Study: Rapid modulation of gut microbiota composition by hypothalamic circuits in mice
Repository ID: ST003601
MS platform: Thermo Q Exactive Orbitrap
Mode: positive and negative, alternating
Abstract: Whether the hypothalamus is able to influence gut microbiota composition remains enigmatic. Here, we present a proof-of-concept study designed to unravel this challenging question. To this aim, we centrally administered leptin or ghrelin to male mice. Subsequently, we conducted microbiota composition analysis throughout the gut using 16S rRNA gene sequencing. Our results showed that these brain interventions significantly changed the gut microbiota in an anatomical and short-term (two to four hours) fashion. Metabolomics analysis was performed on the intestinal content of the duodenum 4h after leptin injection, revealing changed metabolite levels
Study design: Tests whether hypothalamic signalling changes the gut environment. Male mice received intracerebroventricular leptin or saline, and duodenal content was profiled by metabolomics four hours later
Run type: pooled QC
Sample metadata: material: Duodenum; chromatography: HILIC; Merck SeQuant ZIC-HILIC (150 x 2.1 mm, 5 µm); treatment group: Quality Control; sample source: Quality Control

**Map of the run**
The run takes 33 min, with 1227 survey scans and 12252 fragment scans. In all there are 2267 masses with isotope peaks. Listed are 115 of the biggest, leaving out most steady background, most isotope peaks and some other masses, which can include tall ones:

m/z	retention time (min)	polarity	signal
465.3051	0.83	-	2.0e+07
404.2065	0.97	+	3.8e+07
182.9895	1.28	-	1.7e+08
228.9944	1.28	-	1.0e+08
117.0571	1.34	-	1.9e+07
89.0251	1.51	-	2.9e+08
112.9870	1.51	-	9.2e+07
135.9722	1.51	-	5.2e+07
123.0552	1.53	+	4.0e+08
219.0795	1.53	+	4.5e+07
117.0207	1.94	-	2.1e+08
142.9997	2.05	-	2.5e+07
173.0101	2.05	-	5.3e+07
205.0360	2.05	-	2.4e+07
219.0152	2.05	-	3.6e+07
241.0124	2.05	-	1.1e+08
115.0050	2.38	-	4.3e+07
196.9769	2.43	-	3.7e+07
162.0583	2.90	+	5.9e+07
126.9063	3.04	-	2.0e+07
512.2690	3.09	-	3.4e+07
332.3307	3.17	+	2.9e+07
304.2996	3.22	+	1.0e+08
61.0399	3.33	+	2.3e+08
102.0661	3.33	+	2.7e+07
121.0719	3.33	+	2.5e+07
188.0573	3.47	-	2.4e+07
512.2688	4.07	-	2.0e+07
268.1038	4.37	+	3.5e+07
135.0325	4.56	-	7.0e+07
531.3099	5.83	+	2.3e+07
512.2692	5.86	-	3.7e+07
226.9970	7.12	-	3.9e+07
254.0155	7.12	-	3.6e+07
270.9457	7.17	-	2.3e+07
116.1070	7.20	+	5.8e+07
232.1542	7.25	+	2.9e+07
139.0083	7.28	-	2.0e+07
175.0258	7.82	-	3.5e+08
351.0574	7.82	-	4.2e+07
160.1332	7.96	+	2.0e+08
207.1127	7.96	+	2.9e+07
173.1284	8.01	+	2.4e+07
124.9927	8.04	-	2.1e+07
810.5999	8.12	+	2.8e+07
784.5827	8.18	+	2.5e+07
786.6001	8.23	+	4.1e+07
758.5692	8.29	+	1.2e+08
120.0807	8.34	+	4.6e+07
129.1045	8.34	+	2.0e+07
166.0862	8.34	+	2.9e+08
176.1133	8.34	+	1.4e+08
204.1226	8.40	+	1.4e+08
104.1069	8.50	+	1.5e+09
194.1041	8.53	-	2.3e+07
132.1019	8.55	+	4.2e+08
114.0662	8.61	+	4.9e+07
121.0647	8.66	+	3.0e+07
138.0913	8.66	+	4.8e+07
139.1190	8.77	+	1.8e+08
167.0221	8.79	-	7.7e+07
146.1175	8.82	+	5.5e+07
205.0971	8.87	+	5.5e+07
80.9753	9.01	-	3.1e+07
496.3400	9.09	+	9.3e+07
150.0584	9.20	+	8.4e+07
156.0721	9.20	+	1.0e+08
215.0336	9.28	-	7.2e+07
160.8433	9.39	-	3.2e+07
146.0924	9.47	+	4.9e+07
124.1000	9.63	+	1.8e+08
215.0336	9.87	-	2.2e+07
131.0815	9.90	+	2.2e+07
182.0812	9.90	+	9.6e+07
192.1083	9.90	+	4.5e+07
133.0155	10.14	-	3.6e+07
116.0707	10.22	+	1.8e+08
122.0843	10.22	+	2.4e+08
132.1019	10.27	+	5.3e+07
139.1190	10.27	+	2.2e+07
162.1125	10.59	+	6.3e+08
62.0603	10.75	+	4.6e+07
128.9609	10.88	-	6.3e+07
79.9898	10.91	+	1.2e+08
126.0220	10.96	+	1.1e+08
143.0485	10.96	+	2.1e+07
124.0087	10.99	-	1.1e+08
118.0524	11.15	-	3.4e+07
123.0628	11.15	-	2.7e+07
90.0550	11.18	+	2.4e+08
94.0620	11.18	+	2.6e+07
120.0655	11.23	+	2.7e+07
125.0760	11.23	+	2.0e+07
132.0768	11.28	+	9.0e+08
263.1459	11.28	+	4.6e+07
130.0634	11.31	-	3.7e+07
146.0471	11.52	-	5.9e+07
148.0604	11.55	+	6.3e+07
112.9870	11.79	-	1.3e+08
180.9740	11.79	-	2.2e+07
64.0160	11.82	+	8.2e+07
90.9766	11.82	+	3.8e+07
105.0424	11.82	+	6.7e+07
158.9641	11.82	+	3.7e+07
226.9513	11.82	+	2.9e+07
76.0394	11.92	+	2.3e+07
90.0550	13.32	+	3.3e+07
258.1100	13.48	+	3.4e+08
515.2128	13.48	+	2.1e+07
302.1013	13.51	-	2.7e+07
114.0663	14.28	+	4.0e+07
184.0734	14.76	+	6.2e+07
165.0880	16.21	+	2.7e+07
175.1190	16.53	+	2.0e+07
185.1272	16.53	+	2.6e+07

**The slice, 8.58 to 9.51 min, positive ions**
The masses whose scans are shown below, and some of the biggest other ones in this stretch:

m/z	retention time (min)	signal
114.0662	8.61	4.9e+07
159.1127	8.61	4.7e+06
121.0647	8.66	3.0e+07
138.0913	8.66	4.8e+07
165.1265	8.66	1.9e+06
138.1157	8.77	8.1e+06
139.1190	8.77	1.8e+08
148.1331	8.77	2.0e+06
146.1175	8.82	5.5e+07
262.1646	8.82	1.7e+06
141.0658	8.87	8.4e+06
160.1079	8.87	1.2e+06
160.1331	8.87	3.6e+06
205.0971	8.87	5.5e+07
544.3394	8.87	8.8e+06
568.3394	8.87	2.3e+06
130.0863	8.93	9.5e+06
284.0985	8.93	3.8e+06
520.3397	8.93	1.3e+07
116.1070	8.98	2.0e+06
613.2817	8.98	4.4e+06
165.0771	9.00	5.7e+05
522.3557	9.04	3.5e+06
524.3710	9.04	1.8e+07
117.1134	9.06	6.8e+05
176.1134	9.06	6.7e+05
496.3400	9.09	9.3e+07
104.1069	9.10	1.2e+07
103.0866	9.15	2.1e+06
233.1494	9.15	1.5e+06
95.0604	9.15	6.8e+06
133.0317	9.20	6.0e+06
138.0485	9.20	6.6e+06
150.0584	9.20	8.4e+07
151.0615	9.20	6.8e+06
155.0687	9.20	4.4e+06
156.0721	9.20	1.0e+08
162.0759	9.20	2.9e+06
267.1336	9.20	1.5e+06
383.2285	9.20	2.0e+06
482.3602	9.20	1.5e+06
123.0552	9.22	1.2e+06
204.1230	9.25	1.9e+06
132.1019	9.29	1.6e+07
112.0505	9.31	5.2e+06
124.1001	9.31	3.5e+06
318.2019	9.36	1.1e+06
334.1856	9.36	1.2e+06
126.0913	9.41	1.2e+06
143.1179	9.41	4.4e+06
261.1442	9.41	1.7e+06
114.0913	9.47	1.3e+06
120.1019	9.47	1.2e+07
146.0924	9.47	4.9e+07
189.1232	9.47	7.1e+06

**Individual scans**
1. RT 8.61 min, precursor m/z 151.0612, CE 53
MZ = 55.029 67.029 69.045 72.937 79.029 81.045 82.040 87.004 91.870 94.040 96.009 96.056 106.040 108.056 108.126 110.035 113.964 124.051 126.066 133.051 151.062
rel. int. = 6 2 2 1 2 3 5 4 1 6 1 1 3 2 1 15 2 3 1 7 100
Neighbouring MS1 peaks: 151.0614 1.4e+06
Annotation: Ion formula C6H7N4O+; adduct and structure open. Class: Imidazopyrimidines.
Annotated peaks:
151.062 = C6H7N4O+ (precursor)
133.051 = C6H5N4+
124.051 = C5H6N3O+
110.035 = C4H4N3O+
108.056 = C5H6N3+
106.040 = C5H4N3+
96.056 = C4H6N3+
94.040 = C4H4N3+
82.040 = C3H4N3+
81.045 = C4H5N2+
79.029 = C4H3N2+
69.045 = C3H5N2+
67.029 = C3H3N2+
55.029 = C2H3N2+

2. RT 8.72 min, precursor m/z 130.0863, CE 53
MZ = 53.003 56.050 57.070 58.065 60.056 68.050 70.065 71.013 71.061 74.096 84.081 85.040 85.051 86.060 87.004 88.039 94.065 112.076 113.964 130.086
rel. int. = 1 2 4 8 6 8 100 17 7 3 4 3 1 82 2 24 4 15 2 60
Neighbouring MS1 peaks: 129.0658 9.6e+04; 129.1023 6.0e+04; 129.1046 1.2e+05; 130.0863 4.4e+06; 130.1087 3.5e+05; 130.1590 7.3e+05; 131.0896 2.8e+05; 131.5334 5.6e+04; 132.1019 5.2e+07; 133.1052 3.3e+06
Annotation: C6H12NO2+; most likely C6H11NO2 as [M+H]+. No structure assigned.
Annotated peaks:
130.086 = C6H12NO2+ (precursor)
112.076 = C6H10NO+
94.065 = C6H8N+
88.039 = C3H6NO2+
86.060 = C4H8NO+
71.013 = C3H3O2+
70.065 = C4H8N+
68.050 = C4H6N+
58.065 = C3H8N+
57.070 = C4H9+

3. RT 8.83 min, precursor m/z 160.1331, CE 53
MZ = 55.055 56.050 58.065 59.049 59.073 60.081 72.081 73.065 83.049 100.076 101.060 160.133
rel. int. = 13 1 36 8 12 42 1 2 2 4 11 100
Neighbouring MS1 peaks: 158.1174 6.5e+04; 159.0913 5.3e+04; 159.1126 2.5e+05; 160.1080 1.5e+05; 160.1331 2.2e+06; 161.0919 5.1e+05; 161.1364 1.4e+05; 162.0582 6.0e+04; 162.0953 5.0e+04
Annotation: Ion formula C8H18NO2+; adduct and structure open.
Annotated peaks:
160.133 = C8H18NO2+ (precursor)
101.060 = C5H9O2+
100.076 = C5H10NO+
83.049 = C5H7O+
73.065 = C4H9O+
60.081 = C3H10N+
59.049 = C3H7O+
58.065 = C3H8N+
55.055 = C4H7+

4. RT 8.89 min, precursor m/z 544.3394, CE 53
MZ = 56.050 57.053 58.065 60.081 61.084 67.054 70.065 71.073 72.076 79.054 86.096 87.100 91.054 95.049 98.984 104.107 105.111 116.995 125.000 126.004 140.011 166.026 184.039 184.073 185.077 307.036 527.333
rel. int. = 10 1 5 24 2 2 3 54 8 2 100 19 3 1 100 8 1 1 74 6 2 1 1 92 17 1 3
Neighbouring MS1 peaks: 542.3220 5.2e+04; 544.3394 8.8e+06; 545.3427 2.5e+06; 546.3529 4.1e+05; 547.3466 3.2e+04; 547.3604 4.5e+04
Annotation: Level 3: LPC 20:4 | C28H50NO7P | [M+H]+.
Annotated peaks:
184.073 = C5H15NO4P+
125.000 = C2H6O4P+
104.107 = C5H14NO+
98.984 = H4O4P+
86.096 = C5H12N+
60.081 = C3H10N+
58.065 = C3H8N+
56.050 = C3H6N+

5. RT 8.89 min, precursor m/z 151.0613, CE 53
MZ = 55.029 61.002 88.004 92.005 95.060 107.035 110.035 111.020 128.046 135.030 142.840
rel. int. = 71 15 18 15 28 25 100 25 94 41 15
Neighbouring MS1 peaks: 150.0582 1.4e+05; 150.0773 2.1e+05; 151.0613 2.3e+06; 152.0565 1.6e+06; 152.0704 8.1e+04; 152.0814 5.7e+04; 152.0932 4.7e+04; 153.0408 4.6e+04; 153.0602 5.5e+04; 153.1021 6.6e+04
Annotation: Ion formula C6H7N4O+; adduct and structure open.
Annotated peaks:
135.030 = C5H3N4O+
110.035 = C4H4N3O+
107.035 = C4H3N4+
95.060 = C5H7N2+
55.029 = C2H3N2+

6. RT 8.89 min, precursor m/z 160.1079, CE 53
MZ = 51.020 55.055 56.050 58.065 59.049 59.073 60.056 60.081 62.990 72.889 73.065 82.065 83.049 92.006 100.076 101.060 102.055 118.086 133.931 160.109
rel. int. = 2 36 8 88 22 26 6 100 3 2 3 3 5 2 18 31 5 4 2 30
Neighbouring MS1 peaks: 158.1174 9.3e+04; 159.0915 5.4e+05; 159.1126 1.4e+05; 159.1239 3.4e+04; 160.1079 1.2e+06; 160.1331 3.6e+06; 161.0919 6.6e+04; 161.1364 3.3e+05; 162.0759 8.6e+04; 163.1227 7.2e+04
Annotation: Ion formula C6H14N3O2+; adduct and structure open.
Annotated peaks:
160.109 = C6H14N3O2+ (precursor)
118.086 = C5H12NO2+
102.055 = C4H8NO2+
101.060 = C5H9O2+
100.076 = C5H10NO+
83.049 = C5H7O+
60.081 = C3H10N+
59.049 = C3H7O+
58.065 = C3H8N+
56.050 = C3H6N+
55.055 = C4H7+

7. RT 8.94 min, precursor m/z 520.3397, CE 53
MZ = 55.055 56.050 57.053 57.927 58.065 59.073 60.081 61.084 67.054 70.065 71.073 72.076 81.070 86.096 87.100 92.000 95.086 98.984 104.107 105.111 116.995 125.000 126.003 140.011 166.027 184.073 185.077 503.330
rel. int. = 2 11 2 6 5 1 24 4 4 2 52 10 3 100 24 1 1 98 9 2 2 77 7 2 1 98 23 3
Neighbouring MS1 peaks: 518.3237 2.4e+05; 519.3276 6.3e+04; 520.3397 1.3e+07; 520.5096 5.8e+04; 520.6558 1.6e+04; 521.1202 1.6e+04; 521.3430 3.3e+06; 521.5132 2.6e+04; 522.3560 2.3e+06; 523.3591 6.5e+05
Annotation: LPC 18:2, C26H50NO7P, [M+H]+; lysophosphatidylcholine by its class-specific fragments.
Annotated peaks:
184.073 = C5H15NO4P+
125.000 = C2H6O4P+
104.107 = C5H14NO+
98.984 = H4O4P+
86.096 = C5H12N+
67.054 = C5H7+
60.081 = C3H10N+
58.065 = C3H8N+
56.050 = C3H6N+

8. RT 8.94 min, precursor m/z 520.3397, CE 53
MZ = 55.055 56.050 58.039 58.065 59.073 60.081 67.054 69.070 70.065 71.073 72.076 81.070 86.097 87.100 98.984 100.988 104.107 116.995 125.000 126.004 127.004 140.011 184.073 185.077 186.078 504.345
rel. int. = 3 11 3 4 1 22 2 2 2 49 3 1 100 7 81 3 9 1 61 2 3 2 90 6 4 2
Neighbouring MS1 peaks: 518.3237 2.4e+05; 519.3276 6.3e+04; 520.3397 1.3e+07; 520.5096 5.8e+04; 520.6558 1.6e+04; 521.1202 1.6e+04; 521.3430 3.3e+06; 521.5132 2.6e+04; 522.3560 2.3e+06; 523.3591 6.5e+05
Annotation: lysophosphatidylcholine; LPC 18:2; C26H50NO7P; [M+H]+. The chain is known only by its carbons and double bonds.
Annotated peaks:
184.073 = C5H15NO4P+
125.000 = C2H6O4P+
104.107 = C5H14NO+
98.984 = H4O4P+
86.097 = C5H12N+
60.081 = C3H10N+
58.065 = C3H8N+
56.050 = C3H6N+

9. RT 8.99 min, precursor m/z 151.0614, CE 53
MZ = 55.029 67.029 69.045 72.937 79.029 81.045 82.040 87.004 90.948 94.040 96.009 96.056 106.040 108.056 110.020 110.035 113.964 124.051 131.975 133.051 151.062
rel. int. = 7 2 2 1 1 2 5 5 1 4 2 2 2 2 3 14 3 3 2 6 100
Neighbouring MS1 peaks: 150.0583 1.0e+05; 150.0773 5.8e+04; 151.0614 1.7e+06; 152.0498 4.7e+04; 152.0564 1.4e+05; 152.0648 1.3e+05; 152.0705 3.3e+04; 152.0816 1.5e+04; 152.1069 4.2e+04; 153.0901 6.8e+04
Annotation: Ion formula C6H7N4O+; adduct and structure open.
Annotated peaks:
151.062 = C6H7N4O+ (precursor)
133.051 = C6H5N4+
124.051 = C5H6N3O+
110.035 = C4H4N3O+
108.056 = C5H6N3+
106.040 = C5H4N3+
96.056 = C4H6N3+
94.040 = C4H4N3+
82.040 = C3H4N3+
81.045 = C4H5N2+
79.029 = C4H3N2+
69.045 = C3H5N2+
67.029 = C3H3N2+
55.029 = C2H3N2+

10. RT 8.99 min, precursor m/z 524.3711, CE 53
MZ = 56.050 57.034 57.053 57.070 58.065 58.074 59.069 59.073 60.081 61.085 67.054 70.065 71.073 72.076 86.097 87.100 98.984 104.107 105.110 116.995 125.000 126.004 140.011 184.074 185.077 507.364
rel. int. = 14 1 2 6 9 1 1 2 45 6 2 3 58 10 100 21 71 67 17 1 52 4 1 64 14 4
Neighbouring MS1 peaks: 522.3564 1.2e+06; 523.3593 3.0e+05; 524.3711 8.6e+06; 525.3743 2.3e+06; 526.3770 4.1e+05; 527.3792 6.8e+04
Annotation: lysophosphatidylcholine; LPC 18:0; C26H54NO7P; [M+H]+.
Annotated peaks:
184.074 = C5H15NO4P+
125.000 = C2H6O4P+
104.107 = C5H14NO+
98.984 = H4O4P+
86.097 = C5H12N+
60.081 = C3H10N+
58.065 = C3H8N+
57.070 = C4H9+
56.050 = C3H6N+

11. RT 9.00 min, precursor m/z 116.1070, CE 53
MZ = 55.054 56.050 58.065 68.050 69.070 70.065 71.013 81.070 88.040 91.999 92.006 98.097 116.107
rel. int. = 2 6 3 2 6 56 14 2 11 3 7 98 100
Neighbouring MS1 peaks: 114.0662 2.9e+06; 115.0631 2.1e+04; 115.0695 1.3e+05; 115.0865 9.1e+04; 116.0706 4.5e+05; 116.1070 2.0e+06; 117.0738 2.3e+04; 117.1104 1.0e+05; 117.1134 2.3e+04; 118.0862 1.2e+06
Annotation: Ion formula C6H14NO+; adduct and structure open.
Annotated peaks:
116.107 = C6H14NO+ (precursor)
98.097 = C6H12N+
70.065 = C4H8N+
69.070 = C5H9+
56.050 = C3H6N+

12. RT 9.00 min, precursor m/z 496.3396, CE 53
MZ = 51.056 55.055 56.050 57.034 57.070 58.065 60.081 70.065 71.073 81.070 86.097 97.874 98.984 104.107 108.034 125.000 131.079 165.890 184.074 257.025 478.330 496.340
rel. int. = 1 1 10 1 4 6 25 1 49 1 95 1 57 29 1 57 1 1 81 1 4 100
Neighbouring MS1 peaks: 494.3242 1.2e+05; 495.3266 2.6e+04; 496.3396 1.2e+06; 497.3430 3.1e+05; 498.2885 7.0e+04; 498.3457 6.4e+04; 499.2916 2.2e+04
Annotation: Fragments are those of a lysophosphatidylcholine. Mass fits LPC 16:0, C24H50NO7P, as [M+H]+.
Annotated peaks:
496.340 = C24H51NO7P+ (precursor)
184.074 = C5H15NO4P+
125.000 = C2H6O4P+
104.107 = C5H14NO+
98.984 = H4O4P+
86.097 = C5H12N+
60.081 = C3H10N+
58.065 = C3H8N+
57.070 = C4H9+
56.050 = C3H6N+

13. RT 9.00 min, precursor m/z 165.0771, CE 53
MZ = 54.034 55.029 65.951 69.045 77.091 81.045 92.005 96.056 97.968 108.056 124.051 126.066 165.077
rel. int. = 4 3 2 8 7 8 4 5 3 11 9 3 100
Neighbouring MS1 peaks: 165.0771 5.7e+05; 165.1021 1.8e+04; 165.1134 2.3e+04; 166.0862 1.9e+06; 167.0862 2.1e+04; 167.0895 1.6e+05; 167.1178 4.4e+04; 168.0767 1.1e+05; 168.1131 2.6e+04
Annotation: Ion formula C7H9N4O+; adduct and structure open.
Annotated peaks:
165.077 = C7H9N4O+ (precursor)
126.066 = C5H8N3O+
124.051 = C5H6N3O+
108.056 = C5H6N3+
96.056 = C4H6N3+
81.045 = C4H5N2+
69.045 = C3H5N2+
55.029 = C2H3N2+
54.034 = C3H4N+

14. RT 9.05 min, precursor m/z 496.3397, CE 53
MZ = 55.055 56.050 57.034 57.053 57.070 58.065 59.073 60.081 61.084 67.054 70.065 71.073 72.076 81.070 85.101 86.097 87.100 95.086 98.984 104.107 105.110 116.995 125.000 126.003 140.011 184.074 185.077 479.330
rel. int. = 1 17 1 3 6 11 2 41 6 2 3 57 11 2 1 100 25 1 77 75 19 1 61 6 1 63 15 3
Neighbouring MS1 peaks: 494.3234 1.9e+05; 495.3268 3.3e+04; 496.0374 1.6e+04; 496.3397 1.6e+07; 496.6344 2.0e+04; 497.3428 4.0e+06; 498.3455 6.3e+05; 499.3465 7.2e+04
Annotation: Level 3: LPC 16:0 | C24H50NO7P | [M+H]+. Branching and the place of the chain on the backbone are not determined.
Annotated peaks:
184.074 = C5H15NO4P+
125.000 = C2H6O4P+
104.107 = C5H14NO+
98.984 = H4O4P+
86.097 = C5H12N+
60.081 = C3H10N+
58.065 = C3H8N+
57.070 = C4H9+
56.050 = C3H6N+

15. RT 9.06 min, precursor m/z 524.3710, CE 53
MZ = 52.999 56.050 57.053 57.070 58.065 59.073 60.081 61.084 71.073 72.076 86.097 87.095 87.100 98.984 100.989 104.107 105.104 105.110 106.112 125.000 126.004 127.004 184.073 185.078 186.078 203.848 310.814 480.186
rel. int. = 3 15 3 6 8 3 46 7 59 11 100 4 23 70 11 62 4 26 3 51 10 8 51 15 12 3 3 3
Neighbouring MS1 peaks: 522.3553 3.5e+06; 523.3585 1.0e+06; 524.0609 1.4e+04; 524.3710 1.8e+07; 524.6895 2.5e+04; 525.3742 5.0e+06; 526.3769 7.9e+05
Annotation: lysophosphatidylcholine; LPC 18:0; C26H54NO7P; [M+H]+.
Annotated peaks:
184.073 = C5H15NO4P+
125.000 = C2H6O4P+
104.107 = C5H14NO+
98.984 = H4O4P+
86.097 = C5H12N+
60.081 = C3H10N+
58.065 = C3H8N+
57.070 = C4H9+
56.050 = C3H6N+

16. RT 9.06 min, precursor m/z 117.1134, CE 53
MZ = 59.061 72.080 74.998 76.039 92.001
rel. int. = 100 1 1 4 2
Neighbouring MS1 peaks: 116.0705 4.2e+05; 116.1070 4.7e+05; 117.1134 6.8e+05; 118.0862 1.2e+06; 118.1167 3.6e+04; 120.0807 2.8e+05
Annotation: Ion formula C4H13N4+; adduct and structure open.
Annotated peaks:
59.061 = C2H7N2+

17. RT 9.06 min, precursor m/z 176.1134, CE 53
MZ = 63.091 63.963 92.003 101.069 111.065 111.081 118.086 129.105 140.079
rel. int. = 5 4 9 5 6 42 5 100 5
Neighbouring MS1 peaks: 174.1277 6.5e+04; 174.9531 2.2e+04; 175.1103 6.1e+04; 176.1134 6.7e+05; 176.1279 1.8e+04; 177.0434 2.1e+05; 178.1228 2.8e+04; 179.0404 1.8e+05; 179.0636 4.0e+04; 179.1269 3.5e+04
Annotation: No confident formula. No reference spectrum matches.

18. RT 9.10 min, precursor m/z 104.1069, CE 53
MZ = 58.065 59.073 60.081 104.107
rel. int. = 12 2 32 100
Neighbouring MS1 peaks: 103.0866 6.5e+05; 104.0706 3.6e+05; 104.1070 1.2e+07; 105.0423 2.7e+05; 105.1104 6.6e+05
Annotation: Ion formula C5H14NO+; adduct and structure open. Class: Organonitrogen compounds. May be an in-source fragment.
Annotated peaks:
104.107 = C5H14NO+ (precursor)
60.081 = C3H10N+
58.065 = C3H8N+

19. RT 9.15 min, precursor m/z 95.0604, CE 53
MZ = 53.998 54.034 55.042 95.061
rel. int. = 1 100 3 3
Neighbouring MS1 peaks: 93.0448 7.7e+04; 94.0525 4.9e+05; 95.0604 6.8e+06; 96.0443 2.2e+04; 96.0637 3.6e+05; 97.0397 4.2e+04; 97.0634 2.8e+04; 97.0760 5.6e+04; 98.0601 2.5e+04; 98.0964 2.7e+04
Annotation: Ion formula C5H7N2+; adduct and structure open.
Annotated peaks:
95.061 = C5H7N2+ (precursor)
54.034 = C3H4N+

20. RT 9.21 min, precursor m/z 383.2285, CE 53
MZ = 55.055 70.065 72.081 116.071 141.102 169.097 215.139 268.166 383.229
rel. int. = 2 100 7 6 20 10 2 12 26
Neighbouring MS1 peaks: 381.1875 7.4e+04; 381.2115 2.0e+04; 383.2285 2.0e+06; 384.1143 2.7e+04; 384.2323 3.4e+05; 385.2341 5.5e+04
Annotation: C18H31N4O5+; most likely C18H30N4O5 as [M+H]+. No structure assigned. Class: Polypeptides.
Annotated peaks:
383.229 = C18H31N4O5+ (precursor)
268.166 = C13H22N3O3+
169.097 = C8H13N2O2+
141.102 = C7H13N2O+
116.071 = C5H10NO2+
72.081 = C4H10N+
70.065 = C4H8N+
Candidates for C18H30N4O5 [M+H]+, with the chance of each:
0.20 CC(N)C(=O)N1CCCC1C(=O)NC(C(=O)N1CCCC1C(=O)O)C(C)C (in silico)
0.80 not listed

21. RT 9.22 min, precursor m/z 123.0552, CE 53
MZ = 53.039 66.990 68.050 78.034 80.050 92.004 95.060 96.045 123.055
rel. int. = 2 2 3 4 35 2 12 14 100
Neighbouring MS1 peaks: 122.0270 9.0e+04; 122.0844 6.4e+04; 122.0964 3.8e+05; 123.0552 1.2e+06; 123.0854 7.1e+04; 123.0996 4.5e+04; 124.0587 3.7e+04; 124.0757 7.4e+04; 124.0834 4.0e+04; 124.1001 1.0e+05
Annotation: Neutral formula C6H6N2O ([M+H]+); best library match Nicotinamide, SMILES NC(=O)c1cccnc1. Compound class: Organoheterocyclic compounds / Pyridines and derivatives.
Annotated peaks:
123.055 = C6H7N2O+ (precursor)
96.045 = C5H6NO+
80.050 = C5H6N+
78.034 = C5H4N+
68.050 = C4H6N+
53.039 = C4H5+

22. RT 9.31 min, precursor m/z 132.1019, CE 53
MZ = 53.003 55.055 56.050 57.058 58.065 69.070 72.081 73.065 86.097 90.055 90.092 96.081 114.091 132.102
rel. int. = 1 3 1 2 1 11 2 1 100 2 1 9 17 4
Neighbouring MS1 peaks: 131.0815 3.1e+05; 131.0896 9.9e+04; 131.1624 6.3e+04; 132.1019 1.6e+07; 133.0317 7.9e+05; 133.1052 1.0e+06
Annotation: Ion formula C6H14NO2+; adduct and structure open. Class: Carboxylic acids and derivatives.
Annotated peaks:
132.102 = C6H14NO2+ (precursor)
114.091 = C6H12NO+
96.081 = C6H10N+
86.097 = C5H12N+
69.070 = C5H9+

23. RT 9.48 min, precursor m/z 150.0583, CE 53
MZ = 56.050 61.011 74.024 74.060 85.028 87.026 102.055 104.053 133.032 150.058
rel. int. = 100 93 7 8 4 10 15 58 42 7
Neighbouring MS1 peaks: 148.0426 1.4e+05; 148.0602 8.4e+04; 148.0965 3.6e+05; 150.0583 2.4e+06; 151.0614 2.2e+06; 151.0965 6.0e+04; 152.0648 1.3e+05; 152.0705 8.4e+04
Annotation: Level 2: Methionine | C5H11NO2S | [M+H]+ | CSCCC(N)C(=O)O. Belongs to Organic acids and derivatives / Carboxylic acids and derivatives.
Annotated peaks:
150.058 = C5H12NO2S+ (precursor)
133.032 = C5H9O2S+
104.053 = C4H10NS+
102.055 = C4H8NO2+
87.026 = C4H7S+
85.028 = C4H5O2+
74.060 = C3H8NO+
74.024 = C2H4NO2+
61.011 = C2H5S+
56.050 = C3H6N+

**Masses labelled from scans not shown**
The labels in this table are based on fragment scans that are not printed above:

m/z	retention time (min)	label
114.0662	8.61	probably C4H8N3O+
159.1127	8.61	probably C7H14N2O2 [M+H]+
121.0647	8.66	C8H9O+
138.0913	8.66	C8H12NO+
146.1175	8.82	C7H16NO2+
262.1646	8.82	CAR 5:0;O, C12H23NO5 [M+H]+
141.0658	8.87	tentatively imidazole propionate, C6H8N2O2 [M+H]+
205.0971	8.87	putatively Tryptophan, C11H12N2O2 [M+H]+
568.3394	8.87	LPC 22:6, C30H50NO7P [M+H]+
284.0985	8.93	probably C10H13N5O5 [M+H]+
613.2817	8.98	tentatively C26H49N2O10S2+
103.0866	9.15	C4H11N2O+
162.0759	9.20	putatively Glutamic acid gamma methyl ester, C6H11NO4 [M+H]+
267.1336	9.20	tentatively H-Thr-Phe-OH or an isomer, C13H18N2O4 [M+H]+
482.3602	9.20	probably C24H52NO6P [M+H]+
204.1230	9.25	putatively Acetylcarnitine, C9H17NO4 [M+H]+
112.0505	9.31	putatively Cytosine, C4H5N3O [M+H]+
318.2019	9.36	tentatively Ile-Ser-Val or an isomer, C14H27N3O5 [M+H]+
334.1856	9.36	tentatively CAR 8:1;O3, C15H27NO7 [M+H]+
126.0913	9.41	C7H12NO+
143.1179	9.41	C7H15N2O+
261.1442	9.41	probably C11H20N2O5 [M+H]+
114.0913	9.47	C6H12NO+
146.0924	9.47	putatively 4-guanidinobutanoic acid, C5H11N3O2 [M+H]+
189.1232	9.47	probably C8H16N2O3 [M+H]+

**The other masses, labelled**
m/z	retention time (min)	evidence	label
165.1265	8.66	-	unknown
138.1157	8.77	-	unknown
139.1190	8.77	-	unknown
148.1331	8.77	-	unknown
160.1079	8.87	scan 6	C6H14N3O2+
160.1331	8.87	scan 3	C8H18NO2+
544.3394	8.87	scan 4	LPC 20:4, C28H50NO7P [M+H]+
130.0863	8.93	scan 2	probably C6H11NO2 [M+H]+
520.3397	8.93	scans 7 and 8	LPC 18:2, C26H50NO7P [M+H]+
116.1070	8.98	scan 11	C6H14NO+
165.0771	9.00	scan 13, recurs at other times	C7H9N4O+ (perhaps background, or a peak's tail)
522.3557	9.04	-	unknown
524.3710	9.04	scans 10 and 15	LPC 18:0, C26H54NO7P [M+H]+
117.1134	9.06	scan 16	C4H13N4+
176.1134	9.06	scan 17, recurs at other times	unknown (perhaps background, or a peak's tail)
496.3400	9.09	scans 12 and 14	LPC 16:0, C24H50NO7P [M+H]+
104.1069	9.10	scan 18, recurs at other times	C5H14NO+ (perhaps background, or a peak's tail)
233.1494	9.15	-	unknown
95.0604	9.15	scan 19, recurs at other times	C5H7N2+ (perhaps background, or a peak's tail)
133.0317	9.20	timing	probably [M+H-NH3]+ of the molecule that gives 150.0584 (putatively Methionine)
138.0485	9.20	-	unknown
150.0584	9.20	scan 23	putatively Methionine, C5H11NO2S [M+H]+
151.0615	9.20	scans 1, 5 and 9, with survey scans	probably an isotope peak of 150.0584, and not the ion that its scan alone suggests
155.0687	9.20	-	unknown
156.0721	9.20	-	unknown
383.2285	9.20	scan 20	probably C18H30N4O5 [M+H]+
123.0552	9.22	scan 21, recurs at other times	putatively Nicotinamide, C6H6N2O [M+H]+ (perhaps background, or a peak's tail)
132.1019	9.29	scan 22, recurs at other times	C6H14NO2+ (perhaps background, or a peak's tail)
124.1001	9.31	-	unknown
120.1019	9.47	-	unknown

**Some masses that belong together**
- At 9.20 min, 2 masses probably come from one molecule, putatively Methionine (C5H11NO2S): 150.0584 [M+H]+ and 133.0317 [M+H-NH3]+.